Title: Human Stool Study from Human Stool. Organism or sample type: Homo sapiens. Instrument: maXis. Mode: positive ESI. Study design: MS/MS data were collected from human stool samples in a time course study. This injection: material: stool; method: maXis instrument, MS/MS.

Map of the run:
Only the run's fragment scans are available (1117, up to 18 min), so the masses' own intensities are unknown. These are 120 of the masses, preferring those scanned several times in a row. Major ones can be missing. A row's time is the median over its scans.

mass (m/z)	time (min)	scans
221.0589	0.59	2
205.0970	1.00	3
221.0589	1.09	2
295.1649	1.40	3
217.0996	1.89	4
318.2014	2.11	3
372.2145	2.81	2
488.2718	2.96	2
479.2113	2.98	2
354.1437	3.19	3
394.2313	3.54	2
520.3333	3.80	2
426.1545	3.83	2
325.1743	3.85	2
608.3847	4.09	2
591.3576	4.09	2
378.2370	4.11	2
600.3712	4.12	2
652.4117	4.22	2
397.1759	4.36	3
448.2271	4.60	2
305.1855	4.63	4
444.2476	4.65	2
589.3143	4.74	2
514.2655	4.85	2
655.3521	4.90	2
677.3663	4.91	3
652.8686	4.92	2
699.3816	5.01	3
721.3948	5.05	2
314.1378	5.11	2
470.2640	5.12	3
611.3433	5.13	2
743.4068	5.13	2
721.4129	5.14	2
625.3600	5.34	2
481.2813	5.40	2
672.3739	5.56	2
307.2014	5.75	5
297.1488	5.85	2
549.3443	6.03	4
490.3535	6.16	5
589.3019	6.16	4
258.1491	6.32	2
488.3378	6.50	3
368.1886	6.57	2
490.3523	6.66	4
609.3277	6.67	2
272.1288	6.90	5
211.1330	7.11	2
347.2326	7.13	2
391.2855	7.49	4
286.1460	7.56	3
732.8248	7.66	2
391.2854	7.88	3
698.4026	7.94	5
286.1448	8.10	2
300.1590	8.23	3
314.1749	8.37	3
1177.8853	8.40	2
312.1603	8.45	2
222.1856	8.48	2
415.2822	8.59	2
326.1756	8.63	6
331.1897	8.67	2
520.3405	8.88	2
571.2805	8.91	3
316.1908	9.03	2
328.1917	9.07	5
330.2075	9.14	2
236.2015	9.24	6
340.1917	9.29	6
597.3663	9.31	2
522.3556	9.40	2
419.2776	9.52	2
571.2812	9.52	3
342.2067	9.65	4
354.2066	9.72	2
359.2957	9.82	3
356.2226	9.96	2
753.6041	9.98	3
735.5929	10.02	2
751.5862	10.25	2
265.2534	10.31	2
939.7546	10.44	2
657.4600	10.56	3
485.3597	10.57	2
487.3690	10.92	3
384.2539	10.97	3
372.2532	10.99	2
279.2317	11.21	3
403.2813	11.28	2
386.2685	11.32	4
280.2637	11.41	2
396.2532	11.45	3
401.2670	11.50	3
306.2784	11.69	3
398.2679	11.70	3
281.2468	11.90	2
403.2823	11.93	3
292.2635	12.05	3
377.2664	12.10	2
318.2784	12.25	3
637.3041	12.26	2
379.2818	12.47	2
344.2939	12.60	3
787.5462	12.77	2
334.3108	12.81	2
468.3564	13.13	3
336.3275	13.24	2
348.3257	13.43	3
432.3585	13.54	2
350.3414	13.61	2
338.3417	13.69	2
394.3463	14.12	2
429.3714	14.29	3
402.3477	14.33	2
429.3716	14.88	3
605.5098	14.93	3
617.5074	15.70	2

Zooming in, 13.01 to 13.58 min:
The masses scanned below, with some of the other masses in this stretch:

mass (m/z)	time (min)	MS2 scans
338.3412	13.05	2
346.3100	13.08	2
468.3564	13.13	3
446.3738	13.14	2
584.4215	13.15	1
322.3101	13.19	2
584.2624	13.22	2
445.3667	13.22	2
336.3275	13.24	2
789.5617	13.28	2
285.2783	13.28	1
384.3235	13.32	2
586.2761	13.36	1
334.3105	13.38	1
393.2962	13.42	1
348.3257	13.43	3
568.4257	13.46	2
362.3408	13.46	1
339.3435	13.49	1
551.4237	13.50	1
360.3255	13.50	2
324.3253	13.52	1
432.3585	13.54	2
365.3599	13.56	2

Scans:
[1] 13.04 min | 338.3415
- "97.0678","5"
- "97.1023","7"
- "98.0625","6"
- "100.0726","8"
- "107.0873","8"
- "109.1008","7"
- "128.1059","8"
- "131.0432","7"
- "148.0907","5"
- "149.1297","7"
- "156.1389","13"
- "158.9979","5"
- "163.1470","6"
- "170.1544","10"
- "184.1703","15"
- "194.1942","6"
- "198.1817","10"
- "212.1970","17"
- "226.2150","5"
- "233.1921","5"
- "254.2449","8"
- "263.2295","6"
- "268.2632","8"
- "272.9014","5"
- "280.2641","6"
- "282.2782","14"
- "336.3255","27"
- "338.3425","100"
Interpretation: Composition C22H44NO+; not identified further.

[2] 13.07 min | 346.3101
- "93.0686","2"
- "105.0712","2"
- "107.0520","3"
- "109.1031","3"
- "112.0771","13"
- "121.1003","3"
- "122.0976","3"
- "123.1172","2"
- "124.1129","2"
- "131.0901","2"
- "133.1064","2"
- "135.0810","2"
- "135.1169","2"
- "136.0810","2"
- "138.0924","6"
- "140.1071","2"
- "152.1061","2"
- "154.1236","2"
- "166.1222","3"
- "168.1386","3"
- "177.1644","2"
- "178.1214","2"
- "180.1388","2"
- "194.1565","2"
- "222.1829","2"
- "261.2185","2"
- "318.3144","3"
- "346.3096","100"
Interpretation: C23H40NO+; most likely C23H39NO as [M+H]+. No structure assigned. (p = 0.93).
Fragment ions:
  105.0712: C8H9+
  112.0771: C6H10NO+
  121.1003: C9H13+
  122.0976: C8H12N+
  123.1172: C9H15+
  124.1129: C8H14N+
  135.0810: C9H11O+
  135.1169: C10H15+
  138.0924: C8H12NO+
  140.1071: C8H14NO+
  154.1236: C9H16NO+
  166.1222: C10H16NO+
  168.1386: C10H18NO+
  177.1644: C13H21+
  180.1388: C11H18NO+
  318.3144: C22H40N+ (CO lost)
  346.3096: C23H40NO+ (precursor)

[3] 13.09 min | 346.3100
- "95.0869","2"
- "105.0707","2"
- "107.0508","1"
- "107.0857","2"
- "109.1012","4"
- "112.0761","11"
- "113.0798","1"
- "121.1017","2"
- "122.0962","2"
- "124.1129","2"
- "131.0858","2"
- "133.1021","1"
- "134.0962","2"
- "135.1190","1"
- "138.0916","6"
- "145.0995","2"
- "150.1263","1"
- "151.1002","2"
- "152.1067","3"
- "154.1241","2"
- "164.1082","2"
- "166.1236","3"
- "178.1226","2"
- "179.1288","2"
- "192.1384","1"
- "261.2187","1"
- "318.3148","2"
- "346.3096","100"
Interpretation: C23H40NO+; most likely C23H39NO as [M+H]+. No structure assigned. (p = 0.93).
Fragment ions:
  95.0869: C7H11+
  105.0707: C8H9+
  107.0857: C8H11+
  109.1012: C8H13+
  112.0761: C6H10NO+
  121.1017: C9H13+
  122.0962: C8H12N+
  124.1129: C8H14N+
  131.0858: C10H11+
  133.1021: C10H13+
  134.0962: C9H12N+
  138.0916: C8H12NO+
  151.1002: C9H13NO+•
  152.1067: C9H14NO+
  154.1241: C9H16NO+
  164.1082: C10H14NO+
  166.1236: C10H16NO+
  178.1226: C11H16NO+
  192.1384: C12H18NO+
  318.3148: C22H40N+ (CO lost)
  346.3096: C23H40NO+ (precursor)

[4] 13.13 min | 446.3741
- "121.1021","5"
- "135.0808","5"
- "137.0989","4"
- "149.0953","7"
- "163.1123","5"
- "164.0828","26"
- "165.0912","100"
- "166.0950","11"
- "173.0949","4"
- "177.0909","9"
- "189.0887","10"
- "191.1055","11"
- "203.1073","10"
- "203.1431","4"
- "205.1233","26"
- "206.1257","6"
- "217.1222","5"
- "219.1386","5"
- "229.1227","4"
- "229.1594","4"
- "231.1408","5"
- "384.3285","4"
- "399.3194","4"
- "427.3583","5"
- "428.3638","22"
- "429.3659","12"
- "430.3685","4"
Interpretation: C27H48N3O2+ fits the precursor's mass; [M+H]+ of C27H47N3O2. Structure not assigned.
Fragment ions:
  121.1021: C9H13+
  135.0808: C9H11O+
  163.1123: C11H15O+
  164.0828: C8H10N3O+
  165.0912: C10H13O2+
  177.0909: C11H13O2+
  191.1055: C10H13N3O+•
  203.1073: C13H15O2+
  203.1431: C14H19O+
  205.1233: C13H17O2+
  217.1222: C14H17O2+
  219.1386: C14H19O2+
  229.1227: C15H17O2+
  229.1594: C16H21O+
  384.3285: C26H42NO+ (CH6N2O lost)
  428.3638: C27H46N3O+ (H2O lost)

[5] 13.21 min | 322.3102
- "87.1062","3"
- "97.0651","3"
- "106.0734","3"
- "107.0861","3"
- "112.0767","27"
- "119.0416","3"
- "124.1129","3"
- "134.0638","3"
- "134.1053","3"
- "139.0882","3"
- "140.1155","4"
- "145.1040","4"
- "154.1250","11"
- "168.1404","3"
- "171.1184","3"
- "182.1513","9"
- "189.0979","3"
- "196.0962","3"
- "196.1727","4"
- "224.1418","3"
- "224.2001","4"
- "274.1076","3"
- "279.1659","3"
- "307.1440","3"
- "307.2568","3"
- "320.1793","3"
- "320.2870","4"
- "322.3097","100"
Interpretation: Best ion formula, uncertain: C21H40NO+. A better scan would help confirm this.

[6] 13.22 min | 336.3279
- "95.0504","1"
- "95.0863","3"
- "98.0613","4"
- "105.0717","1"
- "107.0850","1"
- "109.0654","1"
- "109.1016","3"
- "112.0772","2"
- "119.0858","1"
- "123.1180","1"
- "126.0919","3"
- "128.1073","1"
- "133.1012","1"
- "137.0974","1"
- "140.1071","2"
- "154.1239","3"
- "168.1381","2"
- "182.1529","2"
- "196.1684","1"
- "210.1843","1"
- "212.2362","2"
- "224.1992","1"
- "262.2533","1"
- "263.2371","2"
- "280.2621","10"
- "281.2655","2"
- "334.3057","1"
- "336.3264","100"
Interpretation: Probably FA 18:2 amide of isobutylamine, C22H41NO, as [M+H]+. (p = 0.89).
Fragment ions:
  95.0504: C6H7O+
  95.0863: C7H11+
  98.0613: C5H8NO+
  107.0850: C8H11+
  109.0654: C7H9O+
  109.1016: C8H13+
  112.0772: C6H10NO+
  119.0858: C9H11+
  123.1180: C9H15+
  126.0919: C7H12NO+
  128.1073: C7H14NO+
  133.1012: C10H13+
  137.0974: C9H13O+
  140.1071: C8H14NO+
  154.1239: C9H16NO+
  168.1381: C10H18NO+
  210.1843: C13H24NO+
  212.2362: C14H30N+
  262.2533: C18H32N+ (C4H10O lost)
  263.2371: C18H31O+ (C4H11N lost)
  280.2621: C18H34NO+ (C4H8 lost)
  336.3264: C22H42NO+ (precursor)

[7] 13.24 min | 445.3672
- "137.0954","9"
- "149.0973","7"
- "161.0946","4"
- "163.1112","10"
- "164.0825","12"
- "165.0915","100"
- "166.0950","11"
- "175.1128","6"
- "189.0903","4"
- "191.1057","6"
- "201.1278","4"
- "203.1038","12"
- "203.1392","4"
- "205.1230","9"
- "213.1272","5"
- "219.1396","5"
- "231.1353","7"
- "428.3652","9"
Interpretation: Composition C29H49O3+; not identified further. (p = 1.00). Likely class: Prenol lipids.
Fragment ions:
  137.0954: C9H13O+
  149.0973: C10H13O+
  163.1112: C11H15O+
  164.0825: C10H12O2+•
  165.0915: C10H13O2+
  175.1128: C12H15O+
  189.0903: C12H13O2+
  191.1057: C12H15O2+
  201.1278: C14H17O+
  205.1230: C13H17O2+
  213.1272: C15H17O+
  219.1396: C14H19O2+
Ranked candidates for C29H48O3 [M+H]+:
  Cc1c(C)c2c(c(C)c1O)CC(=O)C(C)(CCCC(C)CCCC(C)CCCC(C)C)O2: 0.07
  Cc1c(C)c2c(c(C)c1O)CCC(C)(CCCC(C)CCCC(C)CCCC(C)C=O)O2 (in silico): 0.05
  not listed: 0.88

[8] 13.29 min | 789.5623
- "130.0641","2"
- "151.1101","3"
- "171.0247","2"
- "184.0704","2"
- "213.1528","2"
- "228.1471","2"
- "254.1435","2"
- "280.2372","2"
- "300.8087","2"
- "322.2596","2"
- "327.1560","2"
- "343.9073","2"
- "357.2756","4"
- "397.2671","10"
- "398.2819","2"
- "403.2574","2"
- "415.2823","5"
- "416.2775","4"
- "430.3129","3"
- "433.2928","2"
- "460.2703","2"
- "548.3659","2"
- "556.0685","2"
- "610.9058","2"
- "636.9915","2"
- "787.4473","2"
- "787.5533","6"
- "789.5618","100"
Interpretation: Best ion formula, uncertain: C48H78NaO7+. A better scan would help confirm this.

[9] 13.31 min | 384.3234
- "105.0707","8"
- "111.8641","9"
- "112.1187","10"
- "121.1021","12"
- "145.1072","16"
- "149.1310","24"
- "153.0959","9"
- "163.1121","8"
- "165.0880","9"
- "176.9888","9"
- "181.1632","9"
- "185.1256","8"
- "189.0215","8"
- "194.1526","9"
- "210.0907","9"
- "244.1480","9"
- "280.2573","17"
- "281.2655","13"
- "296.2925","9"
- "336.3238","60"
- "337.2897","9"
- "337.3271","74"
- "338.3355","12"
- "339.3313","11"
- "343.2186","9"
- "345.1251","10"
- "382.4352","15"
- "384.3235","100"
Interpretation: Best ion formula, uncertain: C24H43NNaO+. This ion alone may not settle the call.

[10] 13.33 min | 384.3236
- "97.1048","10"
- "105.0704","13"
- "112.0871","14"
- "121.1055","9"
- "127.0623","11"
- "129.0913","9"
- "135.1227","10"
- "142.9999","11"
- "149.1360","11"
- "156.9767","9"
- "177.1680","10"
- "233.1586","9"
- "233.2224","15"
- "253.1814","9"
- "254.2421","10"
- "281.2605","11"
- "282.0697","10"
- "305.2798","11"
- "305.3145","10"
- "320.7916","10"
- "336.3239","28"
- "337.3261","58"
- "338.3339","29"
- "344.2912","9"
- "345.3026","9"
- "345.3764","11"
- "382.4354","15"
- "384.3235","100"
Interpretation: Best ion formula, uncertain: C24H43NNaO+. This ion alone may not settle the call.

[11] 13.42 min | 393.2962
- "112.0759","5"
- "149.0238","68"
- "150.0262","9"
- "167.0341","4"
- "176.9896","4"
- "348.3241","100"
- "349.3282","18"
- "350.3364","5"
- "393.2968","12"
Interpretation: Best ion formula, uncertain: C22H42NaO4+. A better scan would help confirm this. Much of the strong signal is not assigned to this ion.

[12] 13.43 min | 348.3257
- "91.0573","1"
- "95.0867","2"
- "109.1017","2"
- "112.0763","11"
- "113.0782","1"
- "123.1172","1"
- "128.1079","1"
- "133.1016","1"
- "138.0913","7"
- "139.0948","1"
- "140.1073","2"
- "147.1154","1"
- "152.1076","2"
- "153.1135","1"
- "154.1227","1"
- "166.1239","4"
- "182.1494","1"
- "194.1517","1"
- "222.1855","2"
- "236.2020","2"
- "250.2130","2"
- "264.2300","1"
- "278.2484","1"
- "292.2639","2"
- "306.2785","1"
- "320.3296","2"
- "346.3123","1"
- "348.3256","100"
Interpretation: Best ion formula, uncertain: C23H42NO+. (p = 0.80).
Fragment ions:
  95.0867: C7H11+
  109.1017: C8H13+
  112.0763: C6H10NO+
  123.1172: C9H15+
  128.1079: C7H14NO+
  133.1016: C10H13+
  138.0913: C8H12NO+
  140.1073: C8H14NO+
  152.1076: C9H14NO+
  154.1227: C9H16NO+
  166.1239: C10H16NO+
  222.1855: C14H24NO+
  236.2020: C15H26NO+
  278.2484: C18H32NO+ (C5H10 lost)
  292.2639: C19H34NO+ (C4H8 lost)
  306.2785: C20H36NO+ (C3H6 lost)
  320.3296: C22H42N+ (CO lost)
  348.3256: C23H42NO+ (precursor)

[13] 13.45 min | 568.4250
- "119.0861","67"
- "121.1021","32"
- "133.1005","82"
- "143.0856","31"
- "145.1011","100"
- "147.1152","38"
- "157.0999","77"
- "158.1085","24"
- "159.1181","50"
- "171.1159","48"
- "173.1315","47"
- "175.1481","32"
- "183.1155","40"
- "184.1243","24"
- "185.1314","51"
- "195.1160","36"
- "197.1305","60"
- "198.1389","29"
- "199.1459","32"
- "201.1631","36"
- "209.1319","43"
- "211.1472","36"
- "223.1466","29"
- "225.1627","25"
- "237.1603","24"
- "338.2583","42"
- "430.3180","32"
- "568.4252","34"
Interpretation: Small ions: 159.1181 C12H15+, 145.1011 C11H13+, 143.0856 C11H11+, 121.1021 C9H13+, 119.0861 C9H11+. Formula: undetermined. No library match.

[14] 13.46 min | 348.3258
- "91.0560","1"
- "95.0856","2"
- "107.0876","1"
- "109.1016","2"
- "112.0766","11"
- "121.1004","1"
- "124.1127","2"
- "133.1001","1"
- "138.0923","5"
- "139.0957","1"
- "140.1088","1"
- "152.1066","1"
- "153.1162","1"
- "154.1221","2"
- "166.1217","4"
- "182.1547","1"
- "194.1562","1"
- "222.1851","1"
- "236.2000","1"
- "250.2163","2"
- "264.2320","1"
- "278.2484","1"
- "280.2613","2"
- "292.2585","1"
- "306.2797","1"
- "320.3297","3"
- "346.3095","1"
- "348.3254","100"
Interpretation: Best ion formula, uncertain: C23H42NO+. (p = 0.78).
Fragment ions:
  95.0856: C7H11+
  109.1016: C8H13+
  112.0766: C6H10NO+
  121.1004: C9H13+
  124.1127: C8H14N+
  138.0923: C8H12NO+
  152.1066: C9H14NO+
  154.1221: C9H16NO+
  166.1217: C10H16NO+
  182.1547: C11H20NO+
  222.1851: C14H24NO+
  236.2000: C15H26NO+
  250.2163: C16H28NO+ (C7H14 lost)
  264.2320: C17H30NO+ (C6H12 lost)
  278.2484: C18H32NO+ (C5H10 lost)
  306.2797: C20H36NO+ (C3H6 lost)
  320.3297: C22H42N+ (CO lost)
  348.3254: C23H42NO+ (precursor)

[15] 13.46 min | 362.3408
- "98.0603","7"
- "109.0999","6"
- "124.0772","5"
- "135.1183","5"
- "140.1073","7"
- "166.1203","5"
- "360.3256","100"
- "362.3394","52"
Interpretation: Composition C24H44NO+; not identified further.

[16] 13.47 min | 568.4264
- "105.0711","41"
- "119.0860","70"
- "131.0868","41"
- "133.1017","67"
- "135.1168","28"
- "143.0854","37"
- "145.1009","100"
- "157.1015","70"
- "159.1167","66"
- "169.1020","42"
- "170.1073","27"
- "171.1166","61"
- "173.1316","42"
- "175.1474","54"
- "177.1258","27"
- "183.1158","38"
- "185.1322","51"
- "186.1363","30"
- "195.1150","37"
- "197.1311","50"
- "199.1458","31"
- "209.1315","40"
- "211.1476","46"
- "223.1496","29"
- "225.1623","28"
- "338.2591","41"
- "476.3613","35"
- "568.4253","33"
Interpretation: Small ions: 169.1020 C13H13+, 157.1015 C12H13+, 143.0854 C11H11+, 135.1168 C10H15+, 133.1017 C10H13+, 131.0868 C10H11+, 119.0860 C9H11+, 105.0711 C8H9+. Formula: undetermined. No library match.

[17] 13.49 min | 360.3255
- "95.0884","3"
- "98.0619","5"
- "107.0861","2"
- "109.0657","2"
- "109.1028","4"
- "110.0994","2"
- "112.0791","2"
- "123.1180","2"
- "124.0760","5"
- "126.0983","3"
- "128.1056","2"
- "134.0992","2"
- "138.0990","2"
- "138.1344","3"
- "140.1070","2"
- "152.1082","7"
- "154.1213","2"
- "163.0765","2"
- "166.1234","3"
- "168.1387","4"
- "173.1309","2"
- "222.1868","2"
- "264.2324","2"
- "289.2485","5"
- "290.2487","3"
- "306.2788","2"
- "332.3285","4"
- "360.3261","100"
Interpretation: Best ion formula, uncertain: C22H43NNaO+. This ion alone may not settle the call.

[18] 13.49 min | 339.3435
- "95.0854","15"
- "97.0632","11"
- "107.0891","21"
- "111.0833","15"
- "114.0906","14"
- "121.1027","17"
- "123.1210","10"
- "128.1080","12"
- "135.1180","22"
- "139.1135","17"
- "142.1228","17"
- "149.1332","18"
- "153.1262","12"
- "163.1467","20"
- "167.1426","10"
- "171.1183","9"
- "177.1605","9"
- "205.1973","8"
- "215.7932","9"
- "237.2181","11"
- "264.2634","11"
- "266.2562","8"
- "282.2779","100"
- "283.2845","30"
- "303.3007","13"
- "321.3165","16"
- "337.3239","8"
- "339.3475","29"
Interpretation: Small ions: 135.1180 C10H15+, 128.1080 C7H14NO+, 121.1027 C9H13+, 95.0854 C7H11+. Formula: undetermined. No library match.

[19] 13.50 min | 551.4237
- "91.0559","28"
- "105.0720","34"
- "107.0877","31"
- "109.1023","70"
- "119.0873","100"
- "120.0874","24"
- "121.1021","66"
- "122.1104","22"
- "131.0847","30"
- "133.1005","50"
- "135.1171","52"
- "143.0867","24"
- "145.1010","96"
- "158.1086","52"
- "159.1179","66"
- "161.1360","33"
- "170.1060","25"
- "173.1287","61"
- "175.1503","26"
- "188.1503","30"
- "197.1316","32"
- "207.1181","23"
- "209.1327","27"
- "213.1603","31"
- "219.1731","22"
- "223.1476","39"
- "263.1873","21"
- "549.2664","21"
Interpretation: Best ion formula, uncertain: C40H55O+. (p = 0.84). Likely class: Prenol lipids.
Fragment ions:
  109.1023: C8H13+
  121.1021: C9H13+
  131.0847: C10H11+
  133.1005: C10H13+
  135.1171: C10H15+
  143.0867: C11H11+
  145.1010: C11H13+
  158.1086: C12H14+•
  159.1179: C12H15+
  197.1316: C15H17+
  207.1181: C16H15+
  209.1327: C16H17+
  223.1476: C17H19+

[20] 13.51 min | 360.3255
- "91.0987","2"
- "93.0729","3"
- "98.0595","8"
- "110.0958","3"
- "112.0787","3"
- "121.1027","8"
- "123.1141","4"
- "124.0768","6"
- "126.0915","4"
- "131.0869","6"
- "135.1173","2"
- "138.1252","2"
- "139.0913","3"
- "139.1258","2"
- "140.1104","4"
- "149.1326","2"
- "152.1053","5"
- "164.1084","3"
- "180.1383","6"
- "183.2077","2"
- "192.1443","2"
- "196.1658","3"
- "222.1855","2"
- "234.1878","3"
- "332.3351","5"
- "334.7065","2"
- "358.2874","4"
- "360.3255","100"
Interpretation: Best ion formula, uncertain: C24H42NO+.

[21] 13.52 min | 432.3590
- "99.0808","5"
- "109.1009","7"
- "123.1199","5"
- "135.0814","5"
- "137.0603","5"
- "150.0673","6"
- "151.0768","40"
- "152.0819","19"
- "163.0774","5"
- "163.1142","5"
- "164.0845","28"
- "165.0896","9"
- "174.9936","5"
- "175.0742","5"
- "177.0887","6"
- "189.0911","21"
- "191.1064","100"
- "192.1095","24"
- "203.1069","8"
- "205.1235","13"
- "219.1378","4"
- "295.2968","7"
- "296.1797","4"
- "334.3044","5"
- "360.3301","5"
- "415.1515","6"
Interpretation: Candidate ion formulas, none certain: C26H46N3O2+, score 0.25. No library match.

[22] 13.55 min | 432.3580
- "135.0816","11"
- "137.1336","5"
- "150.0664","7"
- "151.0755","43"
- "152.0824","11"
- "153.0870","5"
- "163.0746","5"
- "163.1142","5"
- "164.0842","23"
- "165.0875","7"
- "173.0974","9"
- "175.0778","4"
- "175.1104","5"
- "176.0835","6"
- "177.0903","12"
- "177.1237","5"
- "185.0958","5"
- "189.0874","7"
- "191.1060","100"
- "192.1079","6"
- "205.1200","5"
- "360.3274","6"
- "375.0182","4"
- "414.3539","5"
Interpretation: Small ions: 137.1336 C10H17+, 135.0816 C9H11O+. Candidate ion formulas, none certain: C26H46N3O2+, score 0.17. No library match.

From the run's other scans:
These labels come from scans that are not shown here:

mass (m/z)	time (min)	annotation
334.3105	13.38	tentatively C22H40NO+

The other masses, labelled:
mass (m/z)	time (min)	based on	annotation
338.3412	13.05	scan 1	probably C22H44NO+
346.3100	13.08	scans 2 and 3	probably C23H39NO [M+H]+
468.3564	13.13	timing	probably [M+Na]+ of the molecule that gives 446.3738 (C27H47N3O2)
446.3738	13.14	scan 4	probably C27H47N3O2 [M+H]+
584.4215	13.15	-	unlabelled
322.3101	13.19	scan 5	tentatively C21H40NO+
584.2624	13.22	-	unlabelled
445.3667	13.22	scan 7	C29H49O3+
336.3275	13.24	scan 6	likely FA 18:2 amide of isobutylamine, C22H41NO [M+H]+
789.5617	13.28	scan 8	tentatively C48H78NaO7+
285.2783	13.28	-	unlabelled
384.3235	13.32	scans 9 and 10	tentatively C24H43NNaO+
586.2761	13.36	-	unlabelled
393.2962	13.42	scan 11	tentatively C22H42NaO4+ (the spectrum may be mixed)
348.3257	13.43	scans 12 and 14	tentatively C23H42NO+
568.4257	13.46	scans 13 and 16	unlabelled
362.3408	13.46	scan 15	probably C24H44NO+
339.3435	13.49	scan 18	unlabelled
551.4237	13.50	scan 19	tentatively C40H55O+
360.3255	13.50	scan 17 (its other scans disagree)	tentatively C22H43NNaO+
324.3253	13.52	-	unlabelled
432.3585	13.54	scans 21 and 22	unlabelled
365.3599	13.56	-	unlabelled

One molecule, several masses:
- At 13.14 min, 2 masses probably come from one molecule, C27H47N3O2: 446.3738 [M+H]+ and 468.3564 [M+Na]+.